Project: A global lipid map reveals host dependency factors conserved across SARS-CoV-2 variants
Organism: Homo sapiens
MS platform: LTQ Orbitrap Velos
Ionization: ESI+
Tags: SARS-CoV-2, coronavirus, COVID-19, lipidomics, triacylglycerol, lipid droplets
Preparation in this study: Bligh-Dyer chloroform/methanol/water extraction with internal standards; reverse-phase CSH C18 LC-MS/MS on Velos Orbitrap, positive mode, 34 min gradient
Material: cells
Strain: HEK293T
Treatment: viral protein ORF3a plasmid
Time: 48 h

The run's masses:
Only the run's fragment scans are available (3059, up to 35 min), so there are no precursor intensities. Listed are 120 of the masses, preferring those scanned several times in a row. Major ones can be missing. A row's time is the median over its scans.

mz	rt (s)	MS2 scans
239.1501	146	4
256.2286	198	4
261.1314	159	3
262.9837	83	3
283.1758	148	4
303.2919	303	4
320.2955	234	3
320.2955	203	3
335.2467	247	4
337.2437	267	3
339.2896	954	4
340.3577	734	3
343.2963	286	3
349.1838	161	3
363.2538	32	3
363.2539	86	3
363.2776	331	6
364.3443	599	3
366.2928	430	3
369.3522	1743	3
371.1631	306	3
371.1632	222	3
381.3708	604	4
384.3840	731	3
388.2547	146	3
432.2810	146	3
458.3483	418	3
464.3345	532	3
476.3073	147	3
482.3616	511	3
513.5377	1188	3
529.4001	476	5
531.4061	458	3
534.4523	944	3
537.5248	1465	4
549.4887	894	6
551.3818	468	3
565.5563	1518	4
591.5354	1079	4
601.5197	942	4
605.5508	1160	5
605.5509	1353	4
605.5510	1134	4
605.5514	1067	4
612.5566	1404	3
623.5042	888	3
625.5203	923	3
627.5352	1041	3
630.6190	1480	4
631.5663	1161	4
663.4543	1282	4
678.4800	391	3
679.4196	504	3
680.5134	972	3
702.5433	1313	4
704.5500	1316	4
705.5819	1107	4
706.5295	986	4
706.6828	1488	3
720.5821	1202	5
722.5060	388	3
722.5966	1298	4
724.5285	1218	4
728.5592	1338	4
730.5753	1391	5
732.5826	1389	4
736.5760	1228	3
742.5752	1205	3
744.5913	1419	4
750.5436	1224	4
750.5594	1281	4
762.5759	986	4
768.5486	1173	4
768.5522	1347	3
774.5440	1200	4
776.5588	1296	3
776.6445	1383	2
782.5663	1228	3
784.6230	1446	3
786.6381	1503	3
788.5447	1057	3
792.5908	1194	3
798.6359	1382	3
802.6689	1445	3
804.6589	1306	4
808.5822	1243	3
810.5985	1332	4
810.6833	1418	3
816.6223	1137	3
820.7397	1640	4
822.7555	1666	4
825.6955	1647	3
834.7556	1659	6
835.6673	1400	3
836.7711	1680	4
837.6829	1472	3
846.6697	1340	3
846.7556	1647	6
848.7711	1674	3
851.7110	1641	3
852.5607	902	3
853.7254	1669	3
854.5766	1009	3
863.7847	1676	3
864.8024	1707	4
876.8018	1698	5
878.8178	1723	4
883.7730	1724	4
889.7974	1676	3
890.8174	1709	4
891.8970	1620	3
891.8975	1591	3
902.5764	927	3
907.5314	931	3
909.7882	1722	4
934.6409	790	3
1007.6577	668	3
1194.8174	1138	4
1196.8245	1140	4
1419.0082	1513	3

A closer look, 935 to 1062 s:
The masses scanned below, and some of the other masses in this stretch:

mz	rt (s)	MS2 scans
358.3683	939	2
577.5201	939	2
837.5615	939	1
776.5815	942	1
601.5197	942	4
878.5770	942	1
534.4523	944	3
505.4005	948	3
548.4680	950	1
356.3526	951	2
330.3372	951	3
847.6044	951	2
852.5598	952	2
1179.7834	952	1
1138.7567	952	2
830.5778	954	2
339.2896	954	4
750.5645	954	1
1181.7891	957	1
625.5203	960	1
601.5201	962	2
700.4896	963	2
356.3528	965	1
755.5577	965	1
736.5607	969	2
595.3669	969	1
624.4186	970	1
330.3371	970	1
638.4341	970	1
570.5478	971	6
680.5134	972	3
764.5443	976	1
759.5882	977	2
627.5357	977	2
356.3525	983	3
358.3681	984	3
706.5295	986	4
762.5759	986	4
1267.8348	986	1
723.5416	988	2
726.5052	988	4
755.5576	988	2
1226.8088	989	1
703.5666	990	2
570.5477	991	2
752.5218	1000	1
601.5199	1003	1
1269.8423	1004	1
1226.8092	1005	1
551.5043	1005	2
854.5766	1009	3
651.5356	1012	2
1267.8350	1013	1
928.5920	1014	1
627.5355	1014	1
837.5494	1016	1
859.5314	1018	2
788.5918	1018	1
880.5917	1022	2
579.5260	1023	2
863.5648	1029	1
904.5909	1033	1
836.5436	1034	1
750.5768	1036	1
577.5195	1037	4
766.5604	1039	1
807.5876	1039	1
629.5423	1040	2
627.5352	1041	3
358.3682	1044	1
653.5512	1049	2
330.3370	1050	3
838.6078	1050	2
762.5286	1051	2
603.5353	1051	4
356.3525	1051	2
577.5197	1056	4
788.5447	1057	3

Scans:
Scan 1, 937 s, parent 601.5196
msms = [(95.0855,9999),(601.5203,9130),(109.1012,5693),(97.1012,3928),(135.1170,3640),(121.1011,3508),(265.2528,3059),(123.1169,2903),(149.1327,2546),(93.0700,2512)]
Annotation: Likely formula C39H70O5 ([M+H-H2O]+, ion C39H69O4+).
Fragment ions:
- 93.0700 C7H9+
- 95.0855 C7H11+
- 97.1012 C7H13+
- 109.1012 C8H13+
- 121.1011 C9H13+
- 123.1169 C9H15+
- 135.1170 C10H15+
- 149.1327 C11H17+
- 265.2528 C18H33O+
- 601.5203 C39H69O4+ precursor

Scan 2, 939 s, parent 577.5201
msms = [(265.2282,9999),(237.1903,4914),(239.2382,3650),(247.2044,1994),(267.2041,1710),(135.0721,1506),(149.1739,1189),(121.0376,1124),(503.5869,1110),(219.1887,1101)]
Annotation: Tentative composition C37H69O4+. Some main peaks are unassigned, so the spectrum may be mixed.

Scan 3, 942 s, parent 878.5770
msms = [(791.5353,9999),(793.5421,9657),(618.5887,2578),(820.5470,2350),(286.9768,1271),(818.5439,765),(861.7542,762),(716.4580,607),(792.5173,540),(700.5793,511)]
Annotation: Tentative composition C45H85NO13P+. This scan alone may not settle the call.

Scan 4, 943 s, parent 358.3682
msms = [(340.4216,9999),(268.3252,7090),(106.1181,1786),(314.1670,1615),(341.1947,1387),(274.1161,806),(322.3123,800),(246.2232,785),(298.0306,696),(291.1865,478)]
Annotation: Tentative composition C22H48NO2+. Some main peaks are unassigned, so the spectrum may be mixed.

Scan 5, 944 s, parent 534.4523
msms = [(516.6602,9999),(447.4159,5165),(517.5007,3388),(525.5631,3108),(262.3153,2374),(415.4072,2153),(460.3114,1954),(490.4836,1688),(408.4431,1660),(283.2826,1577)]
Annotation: Tentative composition C33H60NO4+. This scan alone may not settle the call. Some main peaks are unassigned, so the spectrum may be mixed.

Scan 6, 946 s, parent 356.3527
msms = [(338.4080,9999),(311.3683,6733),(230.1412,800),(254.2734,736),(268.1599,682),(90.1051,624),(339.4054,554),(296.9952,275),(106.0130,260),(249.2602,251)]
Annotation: Tentative composition C22H46NO2+. Some main peaks are unassigned, so the spectrum may be mixed.

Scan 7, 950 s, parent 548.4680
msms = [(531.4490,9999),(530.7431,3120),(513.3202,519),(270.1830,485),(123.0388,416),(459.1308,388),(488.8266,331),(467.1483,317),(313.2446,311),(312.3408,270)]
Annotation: Tentative composition C34H62NO4+.

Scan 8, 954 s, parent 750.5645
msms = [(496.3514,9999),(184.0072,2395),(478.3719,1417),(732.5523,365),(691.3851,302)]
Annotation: Tentative composition C40H81NO9P+. Class: Glycerophospholipids. This scan alone may not settle the call.

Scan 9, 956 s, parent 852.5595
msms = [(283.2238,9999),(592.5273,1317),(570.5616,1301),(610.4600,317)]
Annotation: Tentative composition C43H83NO13P+. This scan alone may not settle the call. Some main peaks are unassigned, so the spectrum may be mixed.

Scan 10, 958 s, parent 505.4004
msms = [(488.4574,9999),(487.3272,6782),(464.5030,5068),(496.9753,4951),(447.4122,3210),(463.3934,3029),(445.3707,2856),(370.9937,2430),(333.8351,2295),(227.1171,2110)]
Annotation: Tentative composition C30H53N2O4+. This scan alone may not settle the call. Some main peaks are unassigned, so the spectrum may be mixed.

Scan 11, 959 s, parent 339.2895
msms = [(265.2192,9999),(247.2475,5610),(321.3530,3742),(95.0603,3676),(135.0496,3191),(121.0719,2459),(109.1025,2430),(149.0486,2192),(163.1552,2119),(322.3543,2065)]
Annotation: The ion is C21H39O3+. This scan alone may not settle the call. Some main peaks are unassigned, so the spectrum may be mixed.

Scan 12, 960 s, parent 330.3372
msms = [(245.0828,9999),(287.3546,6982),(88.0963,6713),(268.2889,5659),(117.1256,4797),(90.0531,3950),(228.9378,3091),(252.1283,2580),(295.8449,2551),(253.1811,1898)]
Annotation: Tentative composition C20H44NO2+. Some main peaks are unassigned, so the spectrum may be mixed.

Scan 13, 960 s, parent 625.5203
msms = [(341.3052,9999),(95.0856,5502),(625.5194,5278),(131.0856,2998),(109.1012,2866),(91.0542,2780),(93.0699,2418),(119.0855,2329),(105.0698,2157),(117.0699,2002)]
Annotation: Tentative composition C41H69O4+.
Fragment ions:
- 91.0542 C7H7+
- 93.0699 C7H9+
- 95.0856 C7H11+
- 105.0698 C8H9+
- 109.1012 C8H13+
- 117.0699 C9H9+
- 119.0855 C9H11+
- 131.0856 C10H11+
- 341.3052 C21H41O3+
- 625.5194 C41H69O4+ precursor

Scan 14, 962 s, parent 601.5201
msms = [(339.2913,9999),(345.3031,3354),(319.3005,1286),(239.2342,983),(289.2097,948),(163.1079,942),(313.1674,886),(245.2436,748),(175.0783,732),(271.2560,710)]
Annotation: Tentative composition C39H69O4+.

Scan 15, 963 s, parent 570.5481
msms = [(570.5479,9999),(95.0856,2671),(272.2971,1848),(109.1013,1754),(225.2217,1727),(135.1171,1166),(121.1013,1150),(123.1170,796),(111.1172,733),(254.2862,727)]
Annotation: Low-mass fragments fit 135.1171 C10H15+, 123.1170 C9H15+, 121.1013 C9H13+, 111.1172 C8H15+, 109.1013 C8H13+, 95.0856 C7H11+. No confident formula. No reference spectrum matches.

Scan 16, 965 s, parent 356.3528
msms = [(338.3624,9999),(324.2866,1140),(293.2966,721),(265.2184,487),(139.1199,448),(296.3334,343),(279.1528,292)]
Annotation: The ion is C22H46NO2+. Some main peaks are unassigned, so the spectrum may be mixed.

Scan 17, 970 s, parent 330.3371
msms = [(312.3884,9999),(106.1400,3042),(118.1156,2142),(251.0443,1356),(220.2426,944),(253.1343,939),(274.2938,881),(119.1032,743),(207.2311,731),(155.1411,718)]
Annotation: Tentative composition C20H44NO2+. Some main peaks are unassigned, so the spectrum may be mixed.

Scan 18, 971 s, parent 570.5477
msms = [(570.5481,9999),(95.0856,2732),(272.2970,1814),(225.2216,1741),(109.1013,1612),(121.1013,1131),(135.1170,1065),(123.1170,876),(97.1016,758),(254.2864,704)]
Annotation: Low-mass fragments fit 135.1170 C10H15+, 123.1170 C9H15+, 121.1013 C9H13+, 109.1013 C8H13+, 97.1016 C7H13+, 95.0856 C7H11+. No confident formula. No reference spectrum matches.

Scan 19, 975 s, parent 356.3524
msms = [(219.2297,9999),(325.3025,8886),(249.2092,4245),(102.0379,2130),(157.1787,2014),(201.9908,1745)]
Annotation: Tentative composition C22H46NO2+. Some main peaks are unassigned, so the spectrum may be mixed.

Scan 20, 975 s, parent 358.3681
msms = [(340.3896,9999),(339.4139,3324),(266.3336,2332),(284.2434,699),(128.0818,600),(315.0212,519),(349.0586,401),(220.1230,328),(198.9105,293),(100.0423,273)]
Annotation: Tentative composition C22H48NO2+.

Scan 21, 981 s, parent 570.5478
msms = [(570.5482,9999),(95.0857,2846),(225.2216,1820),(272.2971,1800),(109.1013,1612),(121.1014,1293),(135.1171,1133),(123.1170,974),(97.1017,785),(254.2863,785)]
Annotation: Low-mass fragments fit 135.1171 C10H15+, 123.1170 C9H15+, 121.1014 C9H13+, 109.1013 C8H13+, 97.1017 C7H13+, 95.0857 C7H11+. No confident formula. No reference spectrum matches.

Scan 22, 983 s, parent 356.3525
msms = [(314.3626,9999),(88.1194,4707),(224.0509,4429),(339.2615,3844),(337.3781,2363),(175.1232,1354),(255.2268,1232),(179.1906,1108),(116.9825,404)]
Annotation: Tentative composition C22H46NO2+.

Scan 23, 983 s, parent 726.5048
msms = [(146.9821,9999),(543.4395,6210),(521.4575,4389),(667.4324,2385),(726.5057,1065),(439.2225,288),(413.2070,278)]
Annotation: Likely formula C38H74NO8P ([M+Na]+, ion C38H74NNaO8P+). Class: Glycerophospholipids.
Fragment ions:
- 146.9821 C2H5NaO4P+
- 521.4575 C33H61O4+
- 543.4395 C33H60NaO4+ (C5H14NO4P lost)
- 667.4324 C35H65NaO8P+ (C3H9N lost)
- 726.5057 C38H74NNaO8P+ precursor

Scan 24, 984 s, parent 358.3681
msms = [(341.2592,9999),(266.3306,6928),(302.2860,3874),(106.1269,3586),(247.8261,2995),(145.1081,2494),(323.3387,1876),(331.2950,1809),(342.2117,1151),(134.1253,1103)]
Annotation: Tentative composition C22H48NO2+. Some main peaks are unassigned, so the spectrum may be mixed.

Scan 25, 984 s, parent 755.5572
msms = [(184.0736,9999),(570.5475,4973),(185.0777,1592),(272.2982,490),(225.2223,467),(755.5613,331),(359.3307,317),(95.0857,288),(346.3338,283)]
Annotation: Tentative formulas, best first: C45H75N2O7+, score 0.22. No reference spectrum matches.

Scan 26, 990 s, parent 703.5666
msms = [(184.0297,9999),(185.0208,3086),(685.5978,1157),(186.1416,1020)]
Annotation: Tentative composition C47H75O4+. This scan alone may not settle the call.

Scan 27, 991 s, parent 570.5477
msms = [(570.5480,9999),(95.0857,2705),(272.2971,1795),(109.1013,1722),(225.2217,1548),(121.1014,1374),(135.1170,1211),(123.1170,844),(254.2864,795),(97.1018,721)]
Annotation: Tentative composition C35H72NO4+. This scan alone may not settle the call.
Fragment ions:
- 95.0857 C7H11+
- 97.1018 C7H13+
- 109.1013 C8H13+
- 121.1014 C9H13+
- 123.1170 C9H15+
- 135.1170 C10H15+
- 225.2217 C15H29O+
- 570.5480 C35H72NO4+ precursor

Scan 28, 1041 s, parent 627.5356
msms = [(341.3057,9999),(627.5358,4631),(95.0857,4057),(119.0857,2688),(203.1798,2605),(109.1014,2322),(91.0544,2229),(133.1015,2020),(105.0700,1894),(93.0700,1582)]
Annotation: Tentative composition C41H71O4+.
Fragment ions:
- 91.0544 C7H7+
- 93.0700 C7H9+
- 95.0857 C7H11+
- 105.0700 C8H9+
- 109.1014 C8H13+
- 119.0857 C9H11+
- 133.1015 C10H13+
- 203.1798 C15H23+
- 341.3057 C21H41O3+
- 627.5358 C41H71O4+ precursor

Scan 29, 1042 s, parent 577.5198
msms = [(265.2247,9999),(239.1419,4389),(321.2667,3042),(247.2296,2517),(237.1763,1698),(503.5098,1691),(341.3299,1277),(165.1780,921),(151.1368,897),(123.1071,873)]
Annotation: Tentative composition C37H69O4+. This scan alone may not settle the call. Some main peaks are unassigned, so the spectrum may be mixed.

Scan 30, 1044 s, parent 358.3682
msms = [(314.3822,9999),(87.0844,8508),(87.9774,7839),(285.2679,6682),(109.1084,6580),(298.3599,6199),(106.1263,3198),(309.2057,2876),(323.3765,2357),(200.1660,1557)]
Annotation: Tentative composition C22H48NO2+.

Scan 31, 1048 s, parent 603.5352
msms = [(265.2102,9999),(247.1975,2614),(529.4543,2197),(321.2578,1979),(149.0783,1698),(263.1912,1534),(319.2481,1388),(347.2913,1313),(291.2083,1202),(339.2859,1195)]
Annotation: Tentative composition C39H71O4+. Some main peaks are unassigned, so the spectrum may be mixed.

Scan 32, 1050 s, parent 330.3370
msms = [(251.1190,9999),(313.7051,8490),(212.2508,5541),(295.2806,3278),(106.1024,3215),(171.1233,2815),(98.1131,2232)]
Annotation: Tentative composition C20H44NO2+. Some main peaks are unassigned, so the spectrum may be mixed.

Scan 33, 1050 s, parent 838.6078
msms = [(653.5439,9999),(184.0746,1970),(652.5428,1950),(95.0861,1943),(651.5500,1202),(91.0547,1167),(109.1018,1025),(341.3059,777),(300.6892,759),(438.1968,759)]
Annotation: Low-mass fragments fit 109.1018 C8H13+, 95.0861 C7H11+, 91.0547 C7H7+. No confident formula. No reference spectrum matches.

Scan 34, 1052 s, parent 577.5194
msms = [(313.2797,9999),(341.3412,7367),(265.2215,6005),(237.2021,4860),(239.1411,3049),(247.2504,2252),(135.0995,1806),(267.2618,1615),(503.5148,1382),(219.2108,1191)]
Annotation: Tentative composition C37H69O4+. Some main peaks are unassigned, so the spectrum may be mixed.

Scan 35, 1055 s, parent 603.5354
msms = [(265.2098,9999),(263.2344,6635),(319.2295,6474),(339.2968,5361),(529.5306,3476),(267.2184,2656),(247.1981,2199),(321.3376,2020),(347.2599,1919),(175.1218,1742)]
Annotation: Tentative composition C39H71O4+. Some main peaks are unassigned, so the spectrum may be mixed.

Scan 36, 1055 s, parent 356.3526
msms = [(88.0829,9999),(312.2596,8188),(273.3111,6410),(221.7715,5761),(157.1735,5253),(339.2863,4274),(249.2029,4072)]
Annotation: The ion is C22H46NO2+. Some main peaks are unassigned, so the spectrum may be mixed.

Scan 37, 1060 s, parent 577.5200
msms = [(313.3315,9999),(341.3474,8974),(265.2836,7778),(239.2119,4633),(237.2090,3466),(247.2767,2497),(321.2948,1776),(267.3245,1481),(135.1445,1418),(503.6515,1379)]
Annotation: The ion is C37H69O4+. This scan alone may not settle the call. Some main peaks are unassigned, so the spectrum may be mixed.

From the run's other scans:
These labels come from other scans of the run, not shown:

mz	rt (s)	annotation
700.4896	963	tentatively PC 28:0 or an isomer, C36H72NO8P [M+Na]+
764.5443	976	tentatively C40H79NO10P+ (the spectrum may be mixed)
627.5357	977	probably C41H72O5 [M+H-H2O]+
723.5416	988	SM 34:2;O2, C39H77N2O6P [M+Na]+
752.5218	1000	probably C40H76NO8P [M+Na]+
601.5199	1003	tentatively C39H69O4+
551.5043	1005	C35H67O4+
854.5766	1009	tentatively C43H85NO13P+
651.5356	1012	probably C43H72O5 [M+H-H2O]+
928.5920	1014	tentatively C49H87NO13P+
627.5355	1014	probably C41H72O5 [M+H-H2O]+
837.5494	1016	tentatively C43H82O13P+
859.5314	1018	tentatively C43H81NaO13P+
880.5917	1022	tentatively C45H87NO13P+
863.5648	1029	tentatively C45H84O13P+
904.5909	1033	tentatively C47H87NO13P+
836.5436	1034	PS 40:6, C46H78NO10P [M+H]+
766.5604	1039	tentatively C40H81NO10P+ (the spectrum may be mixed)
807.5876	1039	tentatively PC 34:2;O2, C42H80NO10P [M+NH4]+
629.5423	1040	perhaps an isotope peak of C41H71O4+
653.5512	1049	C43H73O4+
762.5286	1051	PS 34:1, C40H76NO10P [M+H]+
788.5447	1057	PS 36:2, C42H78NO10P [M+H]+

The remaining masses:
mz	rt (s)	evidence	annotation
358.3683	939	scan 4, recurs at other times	tentatively C22H48NO2+ (the spectrum may be mixed) (perhaps background, or a peak's tail)
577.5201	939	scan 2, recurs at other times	tentatively C37H69O4+ (the spectrum may be mixed) (perhaps background, or a peak's tail)
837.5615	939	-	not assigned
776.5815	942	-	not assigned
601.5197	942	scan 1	probably C39H70O5 [M+H-H2O]+
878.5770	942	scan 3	tentatively C45H85NO13P+
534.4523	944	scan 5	tentatively C33H60NO4+ (the spectrum may be mixed)
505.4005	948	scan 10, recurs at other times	tentatively C30H53N2O4+ (the spectrum may be mixed) (perhaps background, or a peak's tail)
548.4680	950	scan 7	tentatively C34H62NO4+
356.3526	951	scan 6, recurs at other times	tentatively C22H46NO2+ (the spectrum may be mixed) (perhaps background, or a peak's tail)
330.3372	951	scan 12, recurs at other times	tentatively C20H44NO2+ (the spectrum may be mixed) (perhaps background, or a peak's tail)
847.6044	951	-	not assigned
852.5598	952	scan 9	tentatively C43H83NO13P+ (the spectrum may be mixed)
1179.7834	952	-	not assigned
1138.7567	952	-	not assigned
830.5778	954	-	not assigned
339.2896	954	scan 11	probably C21H39O3+ (the spectrum may be mixed)
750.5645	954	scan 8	tentatively C40H81NO9P+
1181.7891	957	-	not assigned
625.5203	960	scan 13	tentatively C41H69O4+
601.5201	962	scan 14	tentatively C39H69O4+
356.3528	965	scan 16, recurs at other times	probably C22H46NO2+ (the spectrum may be mixed) (perhaps background, or a peak's tail)
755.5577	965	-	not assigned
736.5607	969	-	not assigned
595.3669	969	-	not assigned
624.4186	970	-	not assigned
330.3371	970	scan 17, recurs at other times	tentatively C20H44NO2+ (the spectrum may be mixed) (perhaps background, or a peak's tail)
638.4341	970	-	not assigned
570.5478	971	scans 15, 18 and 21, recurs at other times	not assigned (perhaps background, or a peak's tail)
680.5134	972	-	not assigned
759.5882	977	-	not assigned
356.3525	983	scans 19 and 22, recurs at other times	tentatively C22H46NO2+ (the spectrum may be mixed) (perhaps background, or a peak's tail)
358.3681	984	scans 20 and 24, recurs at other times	tentatively C22H48NO2+ (perhaps background, or a peak's tail)
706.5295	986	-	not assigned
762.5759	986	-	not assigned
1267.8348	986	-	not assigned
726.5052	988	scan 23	probably C38H74NO8P [M+Na]+
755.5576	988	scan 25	not assigned
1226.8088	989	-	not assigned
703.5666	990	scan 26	tentatively C47H75O4+
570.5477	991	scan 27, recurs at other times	tentatively C35H72NO4+ (perhaps background, or a peak's tail)
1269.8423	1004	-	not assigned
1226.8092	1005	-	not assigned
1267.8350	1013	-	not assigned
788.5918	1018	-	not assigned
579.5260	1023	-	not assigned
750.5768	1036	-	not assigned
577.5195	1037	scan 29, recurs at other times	tentatively C37H69O4+ (the spectrum may be mixed) (perhaps background, or a peak's tail)
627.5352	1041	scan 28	tentatively C41H71O4+
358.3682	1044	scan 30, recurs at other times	tentatively C22H48NO2+ (perhaps background, or a peak's tail)
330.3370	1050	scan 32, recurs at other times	tentatively C20H44NO2+ (the spectrum may be mixed) (perhaps background, or a peak's tail)
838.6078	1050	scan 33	not assigned
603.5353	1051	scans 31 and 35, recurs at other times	tentatively C39H71O4+ (the spectrum may be mixed) (perhaps background, or a peak's tail)
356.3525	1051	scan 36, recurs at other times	probably C22H46NO2+ (the spectrum may be mixed) (perhaps background, or a peak's tail)
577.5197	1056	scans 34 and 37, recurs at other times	tentatively C37H69O4+ (the spectrum may be mixed) (perhaps background, or a peak's tail)